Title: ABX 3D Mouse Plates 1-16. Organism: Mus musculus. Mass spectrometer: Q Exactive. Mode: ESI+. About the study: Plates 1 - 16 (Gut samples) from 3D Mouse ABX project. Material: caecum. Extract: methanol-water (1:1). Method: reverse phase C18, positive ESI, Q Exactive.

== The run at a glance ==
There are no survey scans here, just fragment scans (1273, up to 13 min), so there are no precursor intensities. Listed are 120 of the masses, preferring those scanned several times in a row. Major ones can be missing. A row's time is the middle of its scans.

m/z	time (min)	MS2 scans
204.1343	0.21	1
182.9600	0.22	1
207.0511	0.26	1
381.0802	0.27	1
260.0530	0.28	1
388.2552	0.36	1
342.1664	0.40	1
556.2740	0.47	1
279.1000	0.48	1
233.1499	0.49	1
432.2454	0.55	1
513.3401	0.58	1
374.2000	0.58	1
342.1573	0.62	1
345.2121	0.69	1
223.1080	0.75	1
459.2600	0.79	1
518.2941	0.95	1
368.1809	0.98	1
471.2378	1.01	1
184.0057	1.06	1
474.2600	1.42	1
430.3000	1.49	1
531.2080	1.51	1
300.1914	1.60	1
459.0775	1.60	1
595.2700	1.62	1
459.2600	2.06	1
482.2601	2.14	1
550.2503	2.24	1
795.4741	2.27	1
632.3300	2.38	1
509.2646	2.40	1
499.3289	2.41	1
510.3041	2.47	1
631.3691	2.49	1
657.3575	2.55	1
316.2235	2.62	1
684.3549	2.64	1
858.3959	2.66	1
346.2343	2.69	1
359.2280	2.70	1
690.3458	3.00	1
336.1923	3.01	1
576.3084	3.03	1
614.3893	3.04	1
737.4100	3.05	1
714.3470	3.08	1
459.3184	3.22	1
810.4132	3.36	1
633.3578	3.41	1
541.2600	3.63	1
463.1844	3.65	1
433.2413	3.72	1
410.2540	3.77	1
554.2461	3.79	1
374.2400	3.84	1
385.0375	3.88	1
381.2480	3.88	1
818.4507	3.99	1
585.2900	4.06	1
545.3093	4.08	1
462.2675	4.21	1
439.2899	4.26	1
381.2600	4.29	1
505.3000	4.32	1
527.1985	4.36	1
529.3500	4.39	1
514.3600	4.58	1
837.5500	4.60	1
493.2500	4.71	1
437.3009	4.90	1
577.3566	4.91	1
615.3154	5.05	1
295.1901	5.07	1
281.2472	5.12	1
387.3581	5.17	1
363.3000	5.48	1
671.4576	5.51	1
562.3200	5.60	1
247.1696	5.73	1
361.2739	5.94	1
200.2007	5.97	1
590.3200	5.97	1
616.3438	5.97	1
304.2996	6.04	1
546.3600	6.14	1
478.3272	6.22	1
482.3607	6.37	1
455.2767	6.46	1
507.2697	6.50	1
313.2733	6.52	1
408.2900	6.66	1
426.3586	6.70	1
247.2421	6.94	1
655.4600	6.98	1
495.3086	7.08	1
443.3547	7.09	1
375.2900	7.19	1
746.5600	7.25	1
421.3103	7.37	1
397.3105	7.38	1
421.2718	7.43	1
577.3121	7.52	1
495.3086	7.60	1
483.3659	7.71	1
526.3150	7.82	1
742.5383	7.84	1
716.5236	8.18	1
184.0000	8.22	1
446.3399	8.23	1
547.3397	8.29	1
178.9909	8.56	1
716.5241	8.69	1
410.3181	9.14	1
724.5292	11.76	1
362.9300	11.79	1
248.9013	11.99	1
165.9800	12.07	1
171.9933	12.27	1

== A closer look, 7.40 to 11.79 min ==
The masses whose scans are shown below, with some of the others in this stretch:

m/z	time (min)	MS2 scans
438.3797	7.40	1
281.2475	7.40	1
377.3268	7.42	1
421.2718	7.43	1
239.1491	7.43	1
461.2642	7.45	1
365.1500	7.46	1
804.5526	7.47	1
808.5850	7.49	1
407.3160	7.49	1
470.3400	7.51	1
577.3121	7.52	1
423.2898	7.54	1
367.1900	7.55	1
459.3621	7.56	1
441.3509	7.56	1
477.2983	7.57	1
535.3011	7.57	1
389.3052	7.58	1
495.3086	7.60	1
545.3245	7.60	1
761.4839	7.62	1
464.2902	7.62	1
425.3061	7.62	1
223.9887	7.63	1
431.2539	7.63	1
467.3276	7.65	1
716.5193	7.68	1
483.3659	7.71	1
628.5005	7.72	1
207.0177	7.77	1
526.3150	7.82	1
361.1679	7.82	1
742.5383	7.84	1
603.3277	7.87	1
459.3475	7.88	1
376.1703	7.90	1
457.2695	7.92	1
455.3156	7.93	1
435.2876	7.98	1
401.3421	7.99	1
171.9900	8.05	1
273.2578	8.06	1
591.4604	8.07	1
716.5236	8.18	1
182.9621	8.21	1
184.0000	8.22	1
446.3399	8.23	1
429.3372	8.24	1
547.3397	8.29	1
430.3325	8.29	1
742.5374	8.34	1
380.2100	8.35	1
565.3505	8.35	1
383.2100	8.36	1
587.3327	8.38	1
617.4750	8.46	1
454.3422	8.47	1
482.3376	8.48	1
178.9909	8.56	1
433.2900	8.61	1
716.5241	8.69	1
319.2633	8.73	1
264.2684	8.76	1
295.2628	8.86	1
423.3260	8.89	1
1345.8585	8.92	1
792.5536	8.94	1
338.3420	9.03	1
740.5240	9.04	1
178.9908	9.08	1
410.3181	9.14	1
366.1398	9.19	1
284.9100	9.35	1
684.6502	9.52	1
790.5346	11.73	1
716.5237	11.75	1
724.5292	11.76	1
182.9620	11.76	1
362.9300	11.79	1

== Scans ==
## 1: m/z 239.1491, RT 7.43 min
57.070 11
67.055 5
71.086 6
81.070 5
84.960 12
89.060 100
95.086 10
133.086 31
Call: Composition C10H23O6+; not identified further. Estimated probability 1.00.
Peak assignments: 133.086 C6H13O3+ | 95.086 C7H11+ | 89.060 C4H9O2+ | 81.070 C6H9+ | 71.086 C5H11+ | 67.055 C5H7+ | 57.070 C4H9+

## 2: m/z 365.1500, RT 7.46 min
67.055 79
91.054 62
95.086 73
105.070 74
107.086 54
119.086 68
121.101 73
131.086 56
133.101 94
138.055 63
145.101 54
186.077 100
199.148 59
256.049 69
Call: C21H21N2O4+ fits the precursor's mass; [M+H]+ of C21H20N2O4. Structure not assigned.
Peak assignments: 186.077 C8H12NO4+ | 145.101 C11H13+ | 138.055 C7H8NO2+ | 133.101 C10H13+ | 131.086 C10H11+ | 121.101 C9H13+ | 119.086 C9H11+ | 107.086 C8H11+ | 105.070 C8H9+ | 95.086 C7H11+ | 91.054 C7H7+ | 67.055 C5H7+

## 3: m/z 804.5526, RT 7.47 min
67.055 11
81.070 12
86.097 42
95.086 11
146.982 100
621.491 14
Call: Likely formula C44H80NO8P ([M+Na]+, ion C44H80NNaO8P+). Estimated probability 0.91. Class: Glycerophospholipids.
Peak assignments: 621.491 C41H65O4+ | 146.982 C2H5NaO4P+ | 95.086 C7H11+ | 86.097 C5H12N+ | 81.070 C6H9+ | 67.055 C5H7+

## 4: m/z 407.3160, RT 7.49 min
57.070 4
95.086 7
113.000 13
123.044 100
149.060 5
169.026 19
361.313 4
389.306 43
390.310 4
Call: Likely formula C25H42O4 ([M+H]+, ion C25H43O4+). Estimated probability 0.99.
Structure candidates for C25H42O4 [M+H]+, most likely first: O=C(O)CCCCCCCCCCCCCCCCCCc1cc(O)cc(O)c1 (in silico) 0.11 | other 0.89
Peak assignments: 389.306 C25H41O3+ | 149.060 C9H9O2+ | 123.044 C7H7O2+ | 95.086 C7H11+ | 57.070 C4H9+

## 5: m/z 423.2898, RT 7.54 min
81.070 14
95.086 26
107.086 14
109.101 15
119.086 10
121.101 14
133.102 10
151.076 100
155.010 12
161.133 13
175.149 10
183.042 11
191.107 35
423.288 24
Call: Composition C28H39O3+; not identified further. Estimated probability 0.99.
Peak assignments: 423.288 precursor | 191.107 C12H15O2+ | 175.149 C13H19+ | 161.133 C12H17+ | 151.076 C9H11O2+ | 133.102 C10H13+ | 121.101 C9H13+ | 119.086 C9H11+ | 109.101 C8H13+ | 107.086 C8H11+ | 95.086 C7H11+ | 81.070 C6H9+

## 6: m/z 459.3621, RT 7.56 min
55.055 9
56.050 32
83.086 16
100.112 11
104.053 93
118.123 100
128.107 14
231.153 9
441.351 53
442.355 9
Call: Likely formula C25H50N2O3S ([M+H]+, ion C25H51N2O3S+). Estimated probability 0.86. Class: Carboxylic acids and derivatives.
Structure candidates for C25H50N2O3S [M+H]+, most likely first: CCCCCCCCCCCCCC(=O)NC(CCSC)C(=O)NC(CO)CC(C)C (in silico) 0.10 | other 0.90
Peak assignments: 441.351 C25H49N2O2S+ | 231.153 C11H23N2OS+ | 128.107 C7H14NO+ | 118.123 C6H16NO+ | 104.053 C4H10NS+ | 100.112 C6H14N+ | 83.086 C6H11+ | 56.050 C3H6N+ | 55.055 C4H7+

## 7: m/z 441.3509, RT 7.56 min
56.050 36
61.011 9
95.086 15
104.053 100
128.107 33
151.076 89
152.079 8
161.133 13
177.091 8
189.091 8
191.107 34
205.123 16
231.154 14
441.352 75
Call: Appears at about the same time as scan 6, and together they fit one molecule, C25H50N2O3S, as [M+H]+ there and [M+H-H2O]+ here. That would make the ion C25H49N2O2S+.
Peak assignments: 441.352 precursor | 231.154 C11H23N2OS+ | 205.123 C13H17O2+ | 191.107 C12H15O2+ | 189.091 C12H13O2+ | 177.091 C11H13O2+ | 161.133 C12H17+ | 151.076 C9H11O2+ | 128.107 C7H14NO+ | 104.053 C4H10NS+ | 95.086 C7H11+ | 61.011 C2H5S+ | 56.050 C3H6N+

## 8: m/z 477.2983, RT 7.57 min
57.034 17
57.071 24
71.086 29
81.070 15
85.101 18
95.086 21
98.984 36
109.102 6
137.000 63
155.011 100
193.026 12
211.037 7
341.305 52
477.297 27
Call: Ion formula probably C24H46O7P+. Another ion of the same compound would help confirm this. Estimated probability 0.70.
Peak assignments: 477.297 precursor | 341.305 C21H41O3+ | 211.037 C6H12O6P+ | 193.026 C6H10O5P+ | 155.011 C3H8O5P+ | 137.000 C3H6O4P+ | 109.102 C8H13+ | 98.984 H4O4P+ | 95.086 C7H11+ | 85.101 C6H13+ | 81.070 C6H9+ | 71.086 C5H11+ | 57.071 C4H9+ | 57.034 C3H5O+

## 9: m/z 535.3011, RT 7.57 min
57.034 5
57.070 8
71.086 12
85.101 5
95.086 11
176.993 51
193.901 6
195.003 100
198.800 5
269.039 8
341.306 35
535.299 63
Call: [M+Na]+ of LPG 18:0, C24H49O9P. Estimated probability 0.90.
Peak assignments: 535.299 precursor | 341.306 C21H41O3+ | 195.003 C3H9NaO6P+ | 176.993 C3H7NaO5P+ | 95.086 C7H11+ | 85.101 C6H13+ | 71.086 C5H11+ | 57.070 C4H9+ | 57.034 C3H5O+

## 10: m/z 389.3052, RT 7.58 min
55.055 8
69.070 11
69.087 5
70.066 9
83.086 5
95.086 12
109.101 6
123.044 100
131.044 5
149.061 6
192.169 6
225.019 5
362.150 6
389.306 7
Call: Appears at about the same time as scan 4, and together they fit one molecule, C25H42O4, as [M+H]+ there and [M+H-H2O]+ here. That would make the ion C25H41O3+.
Peak assignments: 389.306 precursor | 149.061 C9H9O2+ | 123.044 C7H7O2+ | 109.101 C8H13+ | 95.086 C7H11+ | 83.086 C6H11+ | 69.070 C5H9+ | 55.055 C4H7+

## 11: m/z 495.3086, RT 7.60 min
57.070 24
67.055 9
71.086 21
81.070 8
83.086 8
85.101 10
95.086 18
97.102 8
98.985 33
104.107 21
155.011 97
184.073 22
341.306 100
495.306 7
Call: Composition C24H48O8P+; not identified further. Estimated probability 0.93. Class: Glycerophospholipids.
Peak assignments: 495.306 precursor | 341.306 C21H41O3+ | 155.011 C3H8O5P+ | 98.985 H4O4P+ | 97.102 C7H13+ | 95.086 C7H11+ | 85.101 C6H13+ | 83.086 C6H11+ | 81.070 C6H9+ | 71.086 C5H11+ | 67.055 C5H7+ | 57.070 C4H9+

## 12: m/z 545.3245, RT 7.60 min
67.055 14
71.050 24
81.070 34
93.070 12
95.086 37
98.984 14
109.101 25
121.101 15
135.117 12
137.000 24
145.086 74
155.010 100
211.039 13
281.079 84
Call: By mass alone: 145.086 C7H13O3+, 135.117 C10H15+, 121.101 C9H13+, 109.101 C8H13+, 95.086 C7H11+, 93.070 C7H9+, 81.070 C6H9+, 71.050 C4H7O+, 67.055 C5H7+. No confident formula. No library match.

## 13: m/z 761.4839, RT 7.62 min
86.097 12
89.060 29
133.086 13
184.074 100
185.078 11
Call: By mass alone: 133.086 C6H13O3+, 89.060 C4H9O2+, 86.097 C5H12N+. Commonly read as 89.060 (polyethylene glycol unit), though other structures fit. No confident formula. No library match.

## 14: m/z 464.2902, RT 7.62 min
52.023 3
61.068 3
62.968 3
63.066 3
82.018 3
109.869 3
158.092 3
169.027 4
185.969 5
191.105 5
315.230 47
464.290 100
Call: [M+H]+ of C28H37N3O3; best candidate, uncertain: Bilastine, CCOCCn1c(C2CCN(CCc3ccc(C(C)(C)C(=O)O)cc3)CC2)nc2ccccc21. Estimated probability 0.55.
Peak assignments: 464.290 precursor | 315.230 C19H29N3O+• | 158.092 C6H12N3O2+

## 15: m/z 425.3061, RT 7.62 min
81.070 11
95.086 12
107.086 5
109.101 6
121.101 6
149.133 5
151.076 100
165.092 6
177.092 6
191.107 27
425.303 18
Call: Composition C28H41O3+; not identified further. Estimated probability 0.98.
Peak assignments: 425.303 precursor | 191.107 C12H15O2+ | 177.092 C11H13O2+ | 165.092 C10H13O2+ | 151.076 C9H11O2+ | 149.133 C11H17+ | 121.101 C9H13+ | 109.101 C8H13+ | 107.086 C8H11+ | 95.086 C7H11+ | 81.070 C6H9+

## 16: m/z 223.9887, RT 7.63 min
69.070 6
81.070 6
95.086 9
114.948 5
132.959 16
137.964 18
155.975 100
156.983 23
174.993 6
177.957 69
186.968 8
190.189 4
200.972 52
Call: Reads as inorganic or metal-containing ion. Estimated probability 0.80.

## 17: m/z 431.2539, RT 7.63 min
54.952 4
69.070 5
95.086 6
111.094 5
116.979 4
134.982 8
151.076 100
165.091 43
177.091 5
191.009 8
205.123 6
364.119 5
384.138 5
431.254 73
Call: Ion formula probably C24H35N2O5+. This scan alone may not settle the call. Estimated probability 0.86.
Peak assignments: 431.254 precursor | 205.123 C13H17O2+ | 177.091 C11H13O2+ | 165.091 C10H13O2+ | 151.076 C9H11O2+ | 95.086 C7H11+ | 69.070 C5H9+

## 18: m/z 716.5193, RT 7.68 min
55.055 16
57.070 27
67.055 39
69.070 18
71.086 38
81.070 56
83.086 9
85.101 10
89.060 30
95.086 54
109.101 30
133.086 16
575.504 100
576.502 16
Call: Composition C39H75NO8P+; not identified further. Estimated probability 1.00. Class: Glycerophospholipids.
Peak assignments: 575.504 C37H67O4+ | 109.101 C8H13+ | 95.086 C7H11+ | 85.101 C6H13+ | 83.086 C6H11+ | 81.070 C6H9+ | 71.086 C5H11+ | 69.070 C5H9+ | 67.055 C5H7+ | 57.070 C4H9+ | 55.055 C4H7+

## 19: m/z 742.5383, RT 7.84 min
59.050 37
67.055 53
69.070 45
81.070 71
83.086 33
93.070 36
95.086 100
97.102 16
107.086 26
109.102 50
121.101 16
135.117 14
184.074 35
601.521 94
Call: Composition C41H77NO8P+; not identified further. Estimated probability 1.00. Class: Glycerophospholipids.
Peak assignments: 601.521 C39H69O4+ | 184.074 C5H15NO4P+ | 135.117 C10H15+ | 121.101 C9H13+ | 109.102 C8H13+ | 107.086 C8H11+ | 97.102 C7H13+ | 95.086 C7H11+ | 93.070 C7H9+ | 83.086 C6H11+ | 81.070 C6H9+ | 69.070 C5H9+ | 67.055 C5H7+ | 59.050 C3H7O+

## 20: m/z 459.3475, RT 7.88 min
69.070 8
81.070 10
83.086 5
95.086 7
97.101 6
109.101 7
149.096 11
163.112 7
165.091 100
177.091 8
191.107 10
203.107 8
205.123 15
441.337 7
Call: Composition C29H47O4+; not identified further. Estimated probability 1.00.
Peak assignments: 441.337 C29H45O3+ | 205.123 C13H17O2+ | 203.107 C13H15O2+ | 191.107 C12H15O2+ | 177.091 C11H13O2+ | 165.091 C10H13O2+ | 163.112 C11H15O+ | 149.096 C10H13O+ | 109.101 C8H13+ | 97.101 C7H13+ | 95.086 C7H11+ | 83.086 C6H11+ | 81.070 C6H9+ | 69.070 C5H9+

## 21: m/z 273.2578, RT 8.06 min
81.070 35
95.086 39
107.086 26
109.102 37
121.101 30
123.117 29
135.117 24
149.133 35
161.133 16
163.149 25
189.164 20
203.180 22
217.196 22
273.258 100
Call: Composition C20H33+; not identified further. Estimated probability 1.00.
Peak assignments: 273.258 precursor | 217.196 C16H25+ | 203.180 C15H23+ | 189.164 C14H21+ | 163.149 C12H19+ | 161.133 C12H17+ | 149.133 C11H17+ | 135.117 C10H15+ | 123.117 C9H15+ | 121.101 C9H13+ | 109.102 C8H13+ | 107.086 C8H11+ | 95.086 C7H11+ | 81.070 C6H9+

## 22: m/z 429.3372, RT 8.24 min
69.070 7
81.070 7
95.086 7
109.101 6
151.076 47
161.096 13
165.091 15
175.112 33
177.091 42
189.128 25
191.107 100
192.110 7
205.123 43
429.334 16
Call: Composition C28H45O3+; not identified further. Estimated probability 1.00. Class: Prenol lipids.
Structure candidates, most likely first: 13'-Carboxy-gamma-tocopherol, Cc1c(O)cc2c(c1C)OC(C)(CCCC(C)CCCC(C)CCCC(C)C(=O)O)CC2 as [M+H-H2O]+ 0.28 | CC(C)=CCCC(C)=CCCC(C)=CCCC(C)(O)CCc1cc(O)c(C)c(C)c1O as [M+H]+ 0.03 | other 0.69
Peak assignments: 429.334 precursor | 205.123 C13H17O2+ | 191.107 C12H15O2+ | 189.128 C13H17O+ | 177.091 C11H13O2+ | 175.112 C12H15O+ | 165.091 C10H13O2+ | 161.096 C11H13O+ | 151.076 C9H11O2+ | 109.101 C8H13+ | 95.086 C7H11+ | 81.070 C6H9+ | 69.070 C5H9+

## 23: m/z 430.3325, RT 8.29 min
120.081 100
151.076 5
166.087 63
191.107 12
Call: Likely formula C27H43NO3 ([M+H]+, ion C27H44NO3+). Estimated probability 0.97. Class: Carboxylic acids and derivatives.
Peak assignments: 191.107 C12H15O2+ | 166.087 C9H12NO2+ | 151.076 C9H11O2+ | 120.081 C8H10N+

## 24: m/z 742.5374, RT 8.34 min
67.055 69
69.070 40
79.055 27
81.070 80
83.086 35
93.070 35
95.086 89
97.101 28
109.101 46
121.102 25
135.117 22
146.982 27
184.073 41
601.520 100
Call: Composition C41H77NO8P+; not identified further. Estimated probability 1.00. Class: Glycerophospholipids.
Peak assignments: 601.520 C39H69O4+ | 184.073 C5H15NO4P+ | 135.117 C10H15+ | 121.102 C9H13+ | 109.101 C8H13+ | 97.101 C7H13+ | 95.086 C7H11+ | 93.070 C7H9+ | 83.086 C6H11+ | 81.070 C6H9+ | 79.055 C6H7+ | 69.070 C5H9+ | 67.055 C5H7+

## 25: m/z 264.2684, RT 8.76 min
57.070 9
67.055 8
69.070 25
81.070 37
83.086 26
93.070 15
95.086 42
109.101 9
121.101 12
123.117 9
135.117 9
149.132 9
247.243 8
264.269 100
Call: Composition C18H34N+; not identified further. Estimated probability 1.00.
Peak assignments: 264.269 precursor | 247.243 C18H31+ | 149.132 C11H17+ | 135.117 C10H15+ | 123.117 C9H15+ | 121.101 C9H13+ | 109.101 C8H13+ | 95.086 C7H11+ | 93.070 C7H9+ | 83.086 C6H11+ | 81.070 C6H9+ | 69.070 C5H9+ | 67.055 C5H7+ | 57.070 C4H9+

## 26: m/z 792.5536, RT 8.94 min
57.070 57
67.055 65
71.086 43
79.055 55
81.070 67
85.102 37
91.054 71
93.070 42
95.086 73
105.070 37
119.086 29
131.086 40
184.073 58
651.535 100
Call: Composition C45H79NO8P+; not identified further. Estimated probability 1.00. Class: Glycerophospholipids.
Peak assignments: 651.535 C43H71O4+ | 184.073 C5H15NO4P+ | 131.086 C10H11+ | 119.086 C9H11+ | 105.070 C8H9+ | 95.086 C7H11+ | 93.070 C7H9+ | 91.054 C7H7+ | 85.102 C6H13+ | 81.070 C6H9+ | 79.055 C6H7+ | 71.086 C5H11+ | 67.055 C5H7+ | 57.070 C4H9+

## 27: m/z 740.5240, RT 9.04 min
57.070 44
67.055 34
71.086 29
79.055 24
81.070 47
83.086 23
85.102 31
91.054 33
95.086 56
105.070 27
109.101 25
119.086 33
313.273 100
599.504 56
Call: phosphatidylethanolamine; PE 36:4; C41H74NO8P; [M+H]+. Sum composition; the individual chains are not resolved.
Peak assignments: 599.504 C39H67O4+ | 313.273 C19H37O3+ | 119.086 C9H11+ | 109.101 C8H13+ | 105.070 C8H9+ | 95.086 C7H11+ | 91.054 C7H7+ | 85.102 C6H13+ | 83.086 C6H11+ | 81.070 C6H9+ | 79.055 C6H7+ | 71.086 C5H11+ | 67.055 C5H7+ | 57.070 C4H9+

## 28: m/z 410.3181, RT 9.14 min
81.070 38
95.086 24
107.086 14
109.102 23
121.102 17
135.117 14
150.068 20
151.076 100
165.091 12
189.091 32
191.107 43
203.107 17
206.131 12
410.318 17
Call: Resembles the [M]+ spectrum of delta-Tocotrienol (CC(C)=CCCC(C)=CCCC(C)=CCCC1(C)CCc2cc(O)cc(C)c2O1, m/z 396.3023); the precursor differs by +CH2. Ion formula C28H42O2+. Most simply one more CH2 (methylated form or homolog), position undetermined. The formula is firmer than the structure.
Peak assignments: 410.318 precursor | 206.131 C13H18O2+• | 203.107 C13H15O2+ | 191.107 C12H15O2+ | 189.091 C12H13O2+ | 151.076 C9H11O2+ | 135.117 C10H15+ | 121.102 C9H13+ | 109.102 C8H13+ | 107.086 C8H11+ | 95.086 C7H11+ | 81.070 C6H9+

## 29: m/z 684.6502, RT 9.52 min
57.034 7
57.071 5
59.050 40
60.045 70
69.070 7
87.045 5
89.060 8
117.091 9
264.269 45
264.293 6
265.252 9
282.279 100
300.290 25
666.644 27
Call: Composition C42H86NO5+; not identified further. Estimated probability 1.00.
Peak assignments: 300.290 C18H38NO2+ | 282.279 C18H36NO+ | 264.269 C18H34N+ | 117.091 C6H13O2+ | 87.045 C4H7O2+ | 69.070 C5H9+ | 60.045 C2H6NO+ | 59.050 C3H7O+ | 57.071 C4H9+ | 57.034 C3H5O+

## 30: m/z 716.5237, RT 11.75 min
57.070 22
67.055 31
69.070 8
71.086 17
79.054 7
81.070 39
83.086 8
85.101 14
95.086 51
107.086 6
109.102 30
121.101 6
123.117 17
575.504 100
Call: Lipid: PE 34:2 (C39H74NO8P, [M+H]+). Only the total of carbons and double bonds is known.
Peak assignments: 575.504 C37H67O4+ | 123.117 C9H15+ | 121.101 C9H13+ | 109.102 C8H13+ | 107.086 C8H11+ | 95.086 C7H11+ | 85.101 C6H13+ | 83.086 C6H11+ | 81.070 C6H9+ | 79.054 C6H7+ | 71.086 C5H11+ | 69.070 C5H9+ | 67.055 C5H7+ | 57.070 C4H9+

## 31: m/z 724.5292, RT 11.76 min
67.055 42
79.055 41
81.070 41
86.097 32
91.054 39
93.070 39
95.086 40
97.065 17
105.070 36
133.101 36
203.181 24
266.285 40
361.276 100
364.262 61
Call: Composition C41H75NO7P+; not identified further. Estimated probability 1.00. Class: Glycerophospholipids.
Peak assignments: 364.262 C18H39NO4P+ | 266.285 C18H36N+ | 133.101 C10H13+ | 105.070 C8H9+ | 97.065 C6H9O+ | 95.086 C7H11+ | 93.070 C7H9+ | 91.054 C7H7+ | 86.097 C5H12N+ | 81.070 C6H9+ | 79.055 C6H7+ | 67.055 C5H7+

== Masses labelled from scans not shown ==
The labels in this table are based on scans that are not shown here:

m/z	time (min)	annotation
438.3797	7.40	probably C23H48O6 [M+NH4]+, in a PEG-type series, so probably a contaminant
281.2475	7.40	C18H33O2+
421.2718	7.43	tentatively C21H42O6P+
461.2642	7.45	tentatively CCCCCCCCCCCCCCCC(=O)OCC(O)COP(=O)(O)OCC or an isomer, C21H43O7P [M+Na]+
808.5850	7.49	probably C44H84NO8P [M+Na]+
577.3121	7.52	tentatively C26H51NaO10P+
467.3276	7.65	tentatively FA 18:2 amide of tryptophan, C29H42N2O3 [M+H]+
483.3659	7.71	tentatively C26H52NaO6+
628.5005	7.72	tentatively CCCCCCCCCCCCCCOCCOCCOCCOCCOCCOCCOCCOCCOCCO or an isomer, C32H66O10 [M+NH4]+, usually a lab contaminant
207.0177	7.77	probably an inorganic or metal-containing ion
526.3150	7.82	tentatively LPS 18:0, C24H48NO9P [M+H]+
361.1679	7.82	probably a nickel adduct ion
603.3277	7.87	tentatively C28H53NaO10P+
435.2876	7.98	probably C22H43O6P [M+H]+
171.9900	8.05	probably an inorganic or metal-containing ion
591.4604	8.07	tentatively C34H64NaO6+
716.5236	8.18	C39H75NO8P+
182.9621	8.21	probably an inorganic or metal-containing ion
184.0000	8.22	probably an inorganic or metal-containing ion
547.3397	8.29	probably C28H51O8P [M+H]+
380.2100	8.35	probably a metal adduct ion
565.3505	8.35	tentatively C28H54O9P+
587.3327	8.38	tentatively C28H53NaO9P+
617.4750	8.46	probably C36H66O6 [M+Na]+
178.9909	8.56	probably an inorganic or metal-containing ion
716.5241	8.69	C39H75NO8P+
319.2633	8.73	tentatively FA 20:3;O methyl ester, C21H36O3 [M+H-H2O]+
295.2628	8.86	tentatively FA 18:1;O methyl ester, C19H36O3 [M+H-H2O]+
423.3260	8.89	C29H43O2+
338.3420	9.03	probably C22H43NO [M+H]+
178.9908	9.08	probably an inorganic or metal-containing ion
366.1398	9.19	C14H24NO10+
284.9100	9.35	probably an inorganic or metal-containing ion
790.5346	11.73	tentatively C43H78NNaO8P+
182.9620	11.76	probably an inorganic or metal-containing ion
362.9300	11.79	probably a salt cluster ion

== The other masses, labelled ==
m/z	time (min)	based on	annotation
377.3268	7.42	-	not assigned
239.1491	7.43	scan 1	C10H23O6+
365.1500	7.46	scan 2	probably C21H20N2O4 [M+H]+
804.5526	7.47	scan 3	probably C44H80NO8P [M+Na]+
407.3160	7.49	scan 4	probably C25H42O4 [M+H]+
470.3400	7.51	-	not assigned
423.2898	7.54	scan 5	C28H39O3+
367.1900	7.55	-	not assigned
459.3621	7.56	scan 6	probably C25H50N2O3S [M+H]+
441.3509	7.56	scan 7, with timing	probably [M+H-H2O]+ of the molecule that gives 459.3621 (C25H50N2O3S)
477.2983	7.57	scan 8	tentatively C24H46O7P+
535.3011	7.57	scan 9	LPG 18:0, C24H49O9P [M+Na]+
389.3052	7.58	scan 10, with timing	probably [M+H-H2O]+ of the molecule that gives 407.3160 (C25H42O4)
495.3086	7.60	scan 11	C24H48O8P+
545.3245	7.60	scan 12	not assigned
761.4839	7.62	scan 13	not assigned
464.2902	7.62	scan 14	tentatively Bilastine, C28H37N3O3 [M+H]+
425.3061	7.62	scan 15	C28H41O3+
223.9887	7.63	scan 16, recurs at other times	probably an inorganic or metal-containing ion (perhaps background, or a peak's tail)
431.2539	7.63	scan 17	tentatively C24H35N2O5+
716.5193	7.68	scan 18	C39H75NO8P+
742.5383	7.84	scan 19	C41H77NO8P+
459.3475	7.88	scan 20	C29H47O4+
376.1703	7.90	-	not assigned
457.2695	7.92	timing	probably [M+Na]+ of the molecule that gives 435.2876 (C22H43O6P)
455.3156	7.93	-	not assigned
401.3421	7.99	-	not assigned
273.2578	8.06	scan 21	C20H33+
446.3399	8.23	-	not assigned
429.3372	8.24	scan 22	C28H45O3+
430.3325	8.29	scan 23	probably C27H43NO3 [M+H]+
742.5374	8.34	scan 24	C41H77NO8P+
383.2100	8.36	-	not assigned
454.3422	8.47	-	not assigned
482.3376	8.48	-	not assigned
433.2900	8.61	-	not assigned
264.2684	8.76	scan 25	C18H34N+
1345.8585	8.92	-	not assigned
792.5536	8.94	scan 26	C45H79NO8P+
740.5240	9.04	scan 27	PE 36:4, C41H74NO8P [M+H]+
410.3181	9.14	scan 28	C28H42O2+
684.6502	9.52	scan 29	C42H86NO5+
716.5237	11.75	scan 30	PE 34:2, C39H74NO8P [M+H]+
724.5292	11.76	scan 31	C41H75NO7P+

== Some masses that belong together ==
- At 7.49 min, 2 masses probably come from one molecule, C25H42O4: 407.3160 [M+H]+ and 389.3052 [M+H-H2O]+.
- At 7.56 min, 2 masses probably come from one molecule, C25H50N2O3S: 459.3621 [M+H]+ and 441.3509 [M+H-H2O]+.
- At 7.98 min, 2 masses probably come from one molecule, C22H43O6P: 435.2876 [M+H]+ and 457.2695 [M+Na]+.